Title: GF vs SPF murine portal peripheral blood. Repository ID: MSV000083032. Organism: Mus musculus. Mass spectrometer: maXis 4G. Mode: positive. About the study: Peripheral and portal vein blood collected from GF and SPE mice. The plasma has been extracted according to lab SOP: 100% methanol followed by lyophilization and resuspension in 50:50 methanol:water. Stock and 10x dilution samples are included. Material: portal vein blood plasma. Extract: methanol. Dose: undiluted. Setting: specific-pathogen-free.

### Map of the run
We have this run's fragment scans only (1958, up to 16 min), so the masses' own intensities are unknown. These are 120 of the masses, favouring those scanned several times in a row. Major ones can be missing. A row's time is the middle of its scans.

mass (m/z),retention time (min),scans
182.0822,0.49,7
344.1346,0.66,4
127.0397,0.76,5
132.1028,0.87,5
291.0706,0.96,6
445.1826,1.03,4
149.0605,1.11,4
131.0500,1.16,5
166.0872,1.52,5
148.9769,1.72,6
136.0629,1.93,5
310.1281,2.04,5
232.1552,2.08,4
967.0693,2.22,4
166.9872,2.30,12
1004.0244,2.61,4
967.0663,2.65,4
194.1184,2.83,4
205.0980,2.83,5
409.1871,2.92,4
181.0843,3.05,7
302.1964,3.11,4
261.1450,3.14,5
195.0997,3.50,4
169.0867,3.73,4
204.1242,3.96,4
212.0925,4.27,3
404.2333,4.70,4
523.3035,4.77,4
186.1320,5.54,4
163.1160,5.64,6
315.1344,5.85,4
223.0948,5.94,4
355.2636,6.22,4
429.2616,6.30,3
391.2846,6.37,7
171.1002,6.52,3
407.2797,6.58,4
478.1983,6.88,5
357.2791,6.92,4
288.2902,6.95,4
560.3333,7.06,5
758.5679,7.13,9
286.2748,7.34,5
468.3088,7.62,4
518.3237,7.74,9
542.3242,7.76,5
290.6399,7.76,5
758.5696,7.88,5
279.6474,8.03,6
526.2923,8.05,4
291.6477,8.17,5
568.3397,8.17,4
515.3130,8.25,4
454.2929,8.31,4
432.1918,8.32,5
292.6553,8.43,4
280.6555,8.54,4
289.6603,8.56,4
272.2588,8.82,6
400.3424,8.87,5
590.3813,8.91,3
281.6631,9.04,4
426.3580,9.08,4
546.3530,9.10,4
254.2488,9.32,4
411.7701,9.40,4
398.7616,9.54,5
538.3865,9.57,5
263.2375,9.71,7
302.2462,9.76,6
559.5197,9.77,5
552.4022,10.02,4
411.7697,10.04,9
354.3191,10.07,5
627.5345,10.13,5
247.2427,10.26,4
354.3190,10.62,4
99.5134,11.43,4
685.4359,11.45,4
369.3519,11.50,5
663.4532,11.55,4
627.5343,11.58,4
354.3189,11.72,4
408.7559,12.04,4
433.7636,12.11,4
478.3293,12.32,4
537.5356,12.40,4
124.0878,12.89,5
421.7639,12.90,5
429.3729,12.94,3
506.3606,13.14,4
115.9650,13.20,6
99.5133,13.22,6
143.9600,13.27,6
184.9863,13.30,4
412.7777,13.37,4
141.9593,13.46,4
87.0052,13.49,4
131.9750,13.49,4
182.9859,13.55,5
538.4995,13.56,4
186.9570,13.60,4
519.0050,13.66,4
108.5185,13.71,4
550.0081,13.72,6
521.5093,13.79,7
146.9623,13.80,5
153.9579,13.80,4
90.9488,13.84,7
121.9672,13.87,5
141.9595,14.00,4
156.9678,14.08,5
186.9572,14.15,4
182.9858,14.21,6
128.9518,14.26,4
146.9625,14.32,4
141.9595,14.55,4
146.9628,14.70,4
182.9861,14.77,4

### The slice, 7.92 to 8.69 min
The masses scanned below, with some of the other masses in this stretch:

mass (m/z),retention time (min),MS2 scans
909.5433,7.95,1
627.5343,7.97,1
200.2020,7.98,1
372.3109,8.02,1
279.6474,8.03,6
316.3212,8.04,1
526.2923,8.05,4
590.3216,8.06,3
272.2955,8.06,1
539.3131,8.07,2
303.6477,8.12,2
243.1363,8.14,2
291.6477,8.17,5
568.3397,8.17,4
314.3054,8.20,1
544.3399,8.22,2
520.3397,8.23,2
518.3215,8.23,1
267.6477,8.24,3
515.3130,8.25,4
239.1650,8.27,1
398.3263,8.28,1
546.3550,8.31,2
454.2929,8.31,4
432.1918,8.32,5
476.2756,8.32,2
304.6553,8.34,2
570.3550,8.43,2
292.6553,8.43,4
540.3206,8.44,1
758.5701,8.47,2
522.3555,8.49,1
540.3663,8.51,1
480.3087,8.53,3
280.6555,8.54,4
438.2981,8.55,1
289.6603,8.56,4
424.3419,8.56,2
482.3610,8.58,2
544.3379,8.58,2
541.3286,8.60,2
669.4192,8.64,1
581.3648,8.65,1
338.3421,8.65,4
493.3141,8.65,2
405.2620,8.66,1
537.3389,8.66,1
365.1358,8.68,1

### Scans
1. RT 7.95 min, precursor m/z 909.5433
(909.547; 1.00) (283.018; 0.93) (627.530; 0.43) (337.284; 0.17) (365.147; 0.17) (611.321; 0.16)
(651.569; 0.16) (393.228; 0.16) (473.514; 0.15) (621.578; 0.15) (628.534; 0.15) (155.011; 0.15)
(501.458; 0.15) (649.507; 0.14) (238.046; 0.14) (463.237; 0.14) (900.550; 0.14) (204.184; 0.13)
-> Tentative composition C47H83NaO13P+. Estimated probability 0.58.
Annotated peaks:
238.046: C9H11NaO6+•
463.237: C25H35O8+
473.514: C34H65+
909.547: C47H83NaO13P+ precursor

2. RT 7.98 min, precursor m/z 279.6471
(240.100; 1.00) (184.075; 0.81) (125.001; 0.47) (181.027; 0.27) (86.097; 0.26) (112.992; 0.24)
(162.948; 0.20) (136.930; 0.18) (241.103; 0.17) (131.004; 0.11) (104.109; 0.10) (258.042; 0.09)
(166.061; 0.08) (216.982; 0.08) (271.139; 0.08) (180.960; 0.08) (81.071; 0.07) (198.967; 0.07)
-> No formula scored well. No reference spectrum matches.

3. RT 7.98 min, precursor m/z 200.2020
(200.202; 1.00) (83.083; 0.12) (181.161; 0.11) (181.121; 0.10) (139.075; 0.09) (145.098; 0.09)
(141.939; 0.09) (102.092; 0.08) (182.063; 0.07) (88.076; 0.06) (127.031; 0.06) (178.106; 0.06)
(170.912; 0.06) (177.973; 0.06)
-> Tentative composition C12H26NO+. A better scan would help confirm this.

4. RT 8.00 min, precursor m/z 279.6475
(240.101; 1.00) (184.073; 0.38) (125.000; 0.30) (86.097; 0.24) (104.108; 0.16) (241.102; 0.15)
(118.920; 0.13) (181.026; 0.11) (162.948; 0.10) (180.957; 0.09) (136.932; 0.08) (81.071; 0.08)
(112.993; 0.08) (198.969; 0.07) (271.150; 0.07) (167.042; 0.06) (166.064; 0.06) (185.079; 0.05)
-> No formula scored well. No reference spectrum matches.

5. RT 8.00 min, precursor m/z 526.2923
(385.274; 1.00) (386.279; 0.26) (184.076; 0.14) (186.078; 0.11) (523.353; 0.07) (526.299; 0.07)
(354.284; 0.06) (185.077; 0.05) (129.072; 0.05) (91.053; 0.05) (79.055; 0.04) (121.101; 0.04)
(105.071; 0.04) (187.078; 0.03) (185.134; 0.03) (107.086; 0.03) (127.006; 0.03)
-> Composition C27H45NO7P+; not identified further.

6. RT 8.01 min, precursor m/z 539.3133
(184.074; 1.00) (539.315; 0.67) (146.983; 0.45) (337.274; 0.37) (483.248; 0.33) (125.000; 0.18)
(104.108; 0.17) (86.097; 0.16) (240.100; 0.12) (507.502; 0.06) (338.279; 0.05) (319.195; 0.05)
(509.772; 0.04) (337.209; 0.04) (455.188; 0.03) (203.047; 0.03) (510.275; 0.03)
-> Low-mass fragments fit 104.108 C5H14NO+, 86.097 C5H12N+. No formula scored well. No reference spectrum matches.

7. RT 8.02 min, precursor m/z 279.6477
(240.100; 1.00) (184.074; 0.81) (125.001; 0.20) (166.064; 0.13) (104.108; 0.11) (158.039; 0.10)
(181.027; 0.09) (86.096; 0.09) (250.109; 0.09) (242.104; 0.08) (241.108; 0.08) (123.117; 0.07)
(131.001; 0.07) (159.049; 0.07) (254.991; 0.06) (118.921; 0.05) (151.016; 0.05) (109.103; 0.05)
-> No formula scored well. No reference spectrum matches.

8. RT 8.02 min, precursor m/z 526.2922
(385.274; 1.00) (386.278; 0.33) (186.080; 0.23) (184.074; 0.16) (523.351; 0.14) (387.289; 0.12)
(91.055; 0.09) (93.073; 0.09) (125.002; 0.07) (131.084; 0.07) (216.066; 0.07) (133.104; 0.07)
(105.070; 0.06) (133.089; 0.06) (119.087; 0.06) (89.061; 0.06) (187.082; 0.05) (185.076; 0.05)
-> Tentative composition C27H45NO7P+.

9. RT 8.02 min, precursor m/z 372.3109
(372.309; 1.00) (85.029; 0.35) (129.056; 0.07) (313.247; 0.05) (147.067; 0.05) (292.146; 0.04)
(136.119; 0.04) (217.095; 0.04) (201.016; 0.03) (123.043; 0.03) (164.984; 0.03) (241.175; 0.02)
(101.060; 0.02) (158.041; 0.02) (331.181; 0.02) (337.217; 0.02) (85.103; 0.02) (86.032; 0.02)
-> Low-mass fragments fit 129.056 C6H9O3+, 85.103 C6H13+, 85.029 C4H5O2+. Ranked ion formulas (unconfirmed): C21H42NO4+ 0.45. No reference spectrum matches.

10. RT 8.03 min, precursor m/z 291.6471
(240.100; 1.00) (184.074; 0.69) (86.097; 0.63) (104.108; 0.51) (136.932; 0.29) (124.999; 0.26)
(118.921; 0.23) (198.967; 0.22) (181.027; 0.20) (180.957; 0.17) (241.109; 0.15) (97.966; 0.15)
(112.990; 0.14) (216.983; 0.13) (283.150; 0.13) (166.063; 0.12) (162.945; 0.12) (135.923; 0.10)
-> Low-mass fragments fit 86.097 C5H12N+. No formula scored well. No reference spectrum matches.

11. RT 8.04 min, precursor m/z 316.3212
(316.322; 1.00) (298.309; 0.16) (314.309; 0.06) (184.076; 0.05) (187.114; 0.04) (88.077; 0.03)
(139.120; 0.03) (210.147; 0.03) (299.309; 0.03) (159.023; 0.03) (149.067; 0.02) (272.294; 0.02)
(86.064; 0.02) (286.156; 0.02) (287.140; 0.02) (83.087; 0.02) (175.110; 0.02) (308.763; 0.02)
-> Low-mass fragments fit 88.077 C4H10NO+, 83.087 C6H11+. No formula scored well. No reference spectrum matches.

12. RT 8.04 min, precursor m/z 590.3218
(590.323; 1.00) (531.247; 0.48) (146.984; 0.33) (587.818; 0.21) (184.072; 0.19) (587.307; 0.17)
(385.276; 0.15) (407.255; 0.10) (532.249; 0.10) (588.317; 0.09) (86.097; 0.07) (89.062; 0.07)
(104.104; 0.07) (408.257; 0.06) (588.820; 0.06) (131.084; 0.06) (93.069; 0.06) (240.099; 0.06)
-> Tentative composition C30H50NNaO7P+. A better scan would help confirm this.

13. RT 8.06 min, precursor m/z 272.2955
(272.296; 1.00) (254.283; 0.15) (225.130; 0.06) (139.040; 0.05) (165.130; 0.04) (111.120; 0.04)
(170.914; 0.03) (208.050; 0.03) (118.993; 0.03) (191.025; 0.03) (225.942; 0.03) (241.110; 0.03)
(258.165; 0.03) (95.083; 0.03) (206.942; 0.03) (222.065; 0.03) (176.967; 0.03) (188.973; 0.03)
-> Tentative composition C17H38NO+.

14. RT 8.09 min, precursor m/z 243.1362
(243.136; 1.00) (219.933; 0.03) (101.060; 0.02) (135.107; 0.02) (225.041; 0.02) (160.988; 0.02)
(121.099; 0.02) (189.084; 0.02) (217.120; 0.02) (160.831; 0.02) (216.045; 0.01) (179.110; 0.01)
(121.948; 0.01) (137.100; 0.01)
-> Tentative composition C14H20NaO2+. Another ion of the same compound would help confirm this.

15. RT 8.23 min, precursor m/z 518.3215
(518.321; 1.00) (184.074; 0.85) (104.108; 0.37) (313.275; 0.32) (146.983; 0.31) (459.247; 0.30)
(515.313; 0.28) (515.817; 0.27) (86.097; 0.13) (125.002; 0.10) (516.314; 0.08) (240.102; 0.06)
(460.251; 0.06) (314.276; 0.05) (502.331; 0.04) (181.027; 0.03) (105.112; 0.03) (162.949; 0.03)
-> Composition C24H50NNaO7P+; not identified further. Estimated probability 1.00. Class: Glycerophospholipids.
Annotated peaks:
86.097: C5H12N+
104.108: C5H14NO+
146.983: C2H5NaO4P+
313.275: C19H37O3+

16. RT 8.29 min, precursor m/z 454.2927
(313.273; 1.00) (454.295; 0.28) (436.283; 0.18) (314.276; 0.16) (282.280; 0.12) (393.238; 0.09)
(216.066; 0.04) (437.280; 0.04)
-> Fragments are those of a lysophosphatidylethanolamine. Mass fits LPE 16:0, C21H44NO7P, as [M+H]+. Branching and the place of the chain on the backbone are not determined.
Annotated peaks:
282.280: C18H36NO+
436.283: C21H43NO6P+
454.295: C21H45NO7P+ precursor

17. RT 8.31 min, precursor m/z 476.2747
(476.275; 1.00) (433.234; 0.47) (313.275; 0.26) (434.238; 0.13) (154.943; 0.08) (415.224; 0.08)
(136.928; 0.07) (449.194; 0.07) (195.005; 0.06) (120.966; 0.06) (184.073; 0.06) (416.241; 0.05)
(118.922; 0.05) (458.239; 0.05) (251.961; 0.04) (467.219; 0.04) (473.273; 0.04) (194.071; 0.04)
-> Comes out with scan 16, and together they fit one molecule, C21H44NO7P, as [M+H]+ there and [M+Na]+ here. The ion is then C21H44NNaO7P+.
Annotated peaks:
195.005: C3H9NaO6P+
313.275: C19H37O3+
415.224: C19H37NaO6P+
433.234: C19H39NaO7P+
476.275: C21H44NNaO7P+ precursor

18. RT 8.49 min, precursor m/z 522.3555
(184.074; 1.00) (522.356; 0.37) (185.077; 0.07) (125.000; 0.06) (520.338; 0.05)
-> Composition C26H53NO7P+; not identified further. Estimated probability 1.00. Class: Glycerophospholipids.
Annotated peaks:
125.000: C2H6O4P+
184.074: C5H15NO4P+
522.356: C26H53NO7P+ precursor

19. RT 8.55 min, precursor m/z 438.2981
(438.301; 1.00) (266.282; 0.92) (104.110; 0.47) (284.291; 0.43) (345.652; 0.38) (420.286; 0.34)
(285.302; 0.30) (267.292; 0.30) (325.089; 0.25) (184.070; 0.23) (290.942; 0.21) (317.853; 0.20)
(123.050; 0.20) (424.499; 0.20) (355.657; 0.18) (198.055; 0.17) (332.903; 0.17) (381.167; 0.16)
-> Tentative composition C21H45NO6P+.

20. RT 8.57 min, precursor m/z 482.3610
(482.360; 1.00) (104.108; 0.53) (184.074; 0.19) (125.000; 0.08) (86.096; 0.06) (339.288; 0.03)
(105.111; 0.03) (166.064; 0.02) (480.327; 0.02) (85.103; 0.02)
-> Likely the lipid LPC O-16:0 (C24H52NO6P, [M+H]+). Estimated probability 0.73.
Annotated peaks:
104.108: C5H14NO+
125.000: C2H6O4P+
166.064: C5H13NO3P+
184.074: C5H15NO4P+
482.360: C24H53NO6P+ precursor

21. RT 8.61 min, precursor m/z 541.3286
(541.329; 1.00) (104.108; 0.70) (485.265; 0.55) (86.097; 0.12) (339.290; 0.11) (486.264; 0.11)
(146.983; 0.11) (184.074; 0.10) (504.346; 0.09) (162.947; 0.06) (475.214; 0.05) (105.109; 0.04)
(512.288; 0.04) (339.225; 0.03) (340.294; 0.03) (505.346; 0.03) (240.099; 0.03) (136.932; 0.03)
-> Low-mass fragments fit 104.108 C5H14NO+, 86.097 C5H12N+. No formula scored well. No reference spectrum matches.

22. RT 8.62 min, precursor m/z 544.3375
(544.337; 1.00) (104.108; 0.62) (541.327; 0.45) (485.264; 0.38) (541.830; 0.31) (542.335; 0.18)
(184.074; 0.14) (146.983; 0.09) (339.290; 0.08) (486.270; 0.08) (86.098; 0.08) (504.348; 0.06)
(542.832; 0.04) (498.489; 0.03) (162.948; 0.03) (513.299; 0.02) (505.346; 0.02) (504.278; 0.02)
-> Likely formula C26H52NO7P ([M+Na]+, ion C26H52NNaO7P+).

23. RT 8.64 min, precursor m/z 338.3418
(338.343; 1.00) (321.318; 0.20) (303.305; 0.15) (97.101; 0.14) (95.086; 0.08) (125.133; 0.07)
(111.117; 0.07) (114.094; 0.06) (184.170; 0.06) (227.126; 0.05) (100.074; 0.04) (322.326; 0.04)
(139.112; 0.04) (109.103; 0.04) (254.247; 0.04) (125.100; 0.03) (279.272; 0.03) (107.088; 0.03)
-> Tentatively the lipid FA 22:1 amide (C22H43NO, [M+H]+). Estimated probability 0.53.
Annotated peaks:
95.086: C7H11+
97.101: C7H13+
111.117: C8H15+
125.133: C9H17+
139.112: C9H15O+
279.272: C19H35O+
303.305: C22H39+
321.318: C22H41O+
338.343: C22H44NO+ precursor

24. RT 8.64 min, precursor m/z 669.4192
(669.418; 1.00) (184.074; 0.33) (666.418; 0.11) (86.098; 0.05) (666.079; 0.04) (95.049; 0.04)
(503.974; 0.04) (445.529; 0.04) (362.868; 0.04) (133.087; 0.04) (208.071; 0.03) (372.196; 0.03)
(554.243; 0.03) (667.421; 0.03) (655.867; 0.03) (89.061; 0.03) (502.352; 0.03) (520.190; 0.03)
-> Low-mass fragments fit 133.087 C6H13O3+, 89.061 C4H9O2+, 86.098 C5H12N+. No formula scored well. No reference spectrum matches.

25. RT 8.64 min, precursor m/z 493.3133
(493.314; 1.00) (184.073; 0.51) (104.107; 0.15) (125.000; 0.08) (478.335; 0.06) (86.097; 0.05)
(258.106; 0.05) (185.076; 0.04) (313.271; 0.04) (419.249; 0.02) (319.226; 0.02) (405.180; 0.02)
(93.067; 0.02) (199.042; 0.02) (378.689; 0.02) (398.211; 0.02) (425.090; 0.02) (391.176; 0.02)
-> Low-mass fragments fit 104.107 C5H14NO+, 86.097 C5H12N+. No formula scored well. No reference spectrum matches.

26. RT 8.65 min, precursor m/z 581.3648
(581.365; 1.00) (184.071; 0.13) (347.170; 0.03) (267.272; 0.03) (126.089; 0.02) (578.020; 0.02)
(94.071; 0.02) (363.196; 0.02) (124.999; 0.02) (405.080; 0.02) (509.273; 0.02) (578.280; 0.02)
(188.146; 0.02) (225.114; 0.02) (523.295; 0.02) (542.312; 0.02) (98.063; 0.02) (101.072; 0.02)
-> Low-mass fragments fit 101.072 C4H9N2O+. No formula scored well. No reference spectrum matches.

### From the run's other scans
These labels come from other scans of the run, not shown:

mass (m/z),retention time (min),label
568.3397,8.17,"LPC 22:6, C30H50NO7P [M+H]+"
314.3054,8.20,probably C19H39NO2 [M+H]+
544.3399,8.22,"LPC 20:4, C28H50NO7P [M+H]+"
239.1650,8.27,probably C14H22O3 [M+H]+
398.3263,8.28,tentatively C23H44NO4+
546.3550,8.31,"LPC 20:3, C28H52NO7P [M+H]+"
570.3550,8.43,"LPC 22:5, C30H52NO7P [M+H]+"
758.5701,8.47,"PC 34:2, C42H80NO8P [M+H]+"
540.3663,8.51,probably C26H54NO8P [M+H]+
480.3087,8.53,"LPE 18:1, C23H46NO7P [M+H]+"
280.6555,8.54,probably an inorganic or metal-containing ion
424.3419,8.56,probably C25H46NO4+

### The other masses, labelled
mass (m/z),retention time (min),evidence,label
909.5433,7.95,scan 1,tentatively C47H83NaO13P+
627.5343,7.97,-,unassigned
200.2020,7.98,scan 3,tentatively C12H26NO+
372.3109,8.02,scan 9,unassigned
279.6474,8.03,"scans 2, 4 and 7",unassigned
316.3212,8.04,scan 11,unassigned
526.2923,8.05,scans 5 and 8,probably C27H45NO7P+
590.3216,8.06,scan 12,tentatively C30H50NNaO7P+
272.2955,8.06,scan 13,tentatively C17H38NO+
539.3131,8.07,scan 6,unassigned
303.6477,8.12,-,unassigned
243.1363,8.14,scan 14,tentatively C14H20NaO2+
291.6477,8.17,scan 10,unassigned
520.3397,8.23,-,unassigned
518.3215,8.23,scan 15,C24H50NNaO7P+
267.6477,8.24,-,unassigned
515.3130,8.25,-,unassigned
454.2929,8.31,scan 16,"LPE 16:0, C21H44NO7P [M+H]+"
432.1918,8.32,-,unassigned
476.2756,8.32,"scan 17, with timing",probably [M+Na]+ of the molecule that gives 454.2929 (LPE 16:0)
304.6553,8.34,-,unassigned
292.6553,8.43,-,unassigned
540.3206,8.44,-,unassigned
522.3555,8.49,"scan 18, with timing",probably [M+H-H2O]+ of the molecule that gives 540.3663 (C26H54NO8P)
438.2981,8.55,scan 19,tentatively C21H45NO6P+
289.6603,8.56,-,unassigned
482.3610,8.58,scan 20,"likely LPC O-16:0, C24H52NO6P [M+H]+"
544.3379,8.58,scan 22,probably C26H52NO7P [M+Na]+
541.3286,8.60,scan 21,unassigned
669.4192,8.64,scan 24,unassigned
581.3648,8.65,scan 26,unassigned
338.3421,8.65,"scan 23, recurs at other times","tentatively FA 22:1 amide, C22H43NO [M+H]+, usually a lab contaminant (perhaps background, or a peak's tail)"
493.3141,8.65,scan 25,unassigned
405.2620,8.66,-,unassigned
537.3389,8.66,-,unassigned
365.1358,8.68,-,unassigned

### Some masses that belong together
- At 8.31 min, 2 masses probably come from one molecule, LPE 16:0 (C21H44NO7P): 454.2929 [M+H]+ and 476.2756 [M+Na]+.
- At 8.51 min, 2 masses probably come from one molecule, C26H54NO8P: 540.3663 [M+H]+ and 522.3555 [M+H-H2O]+.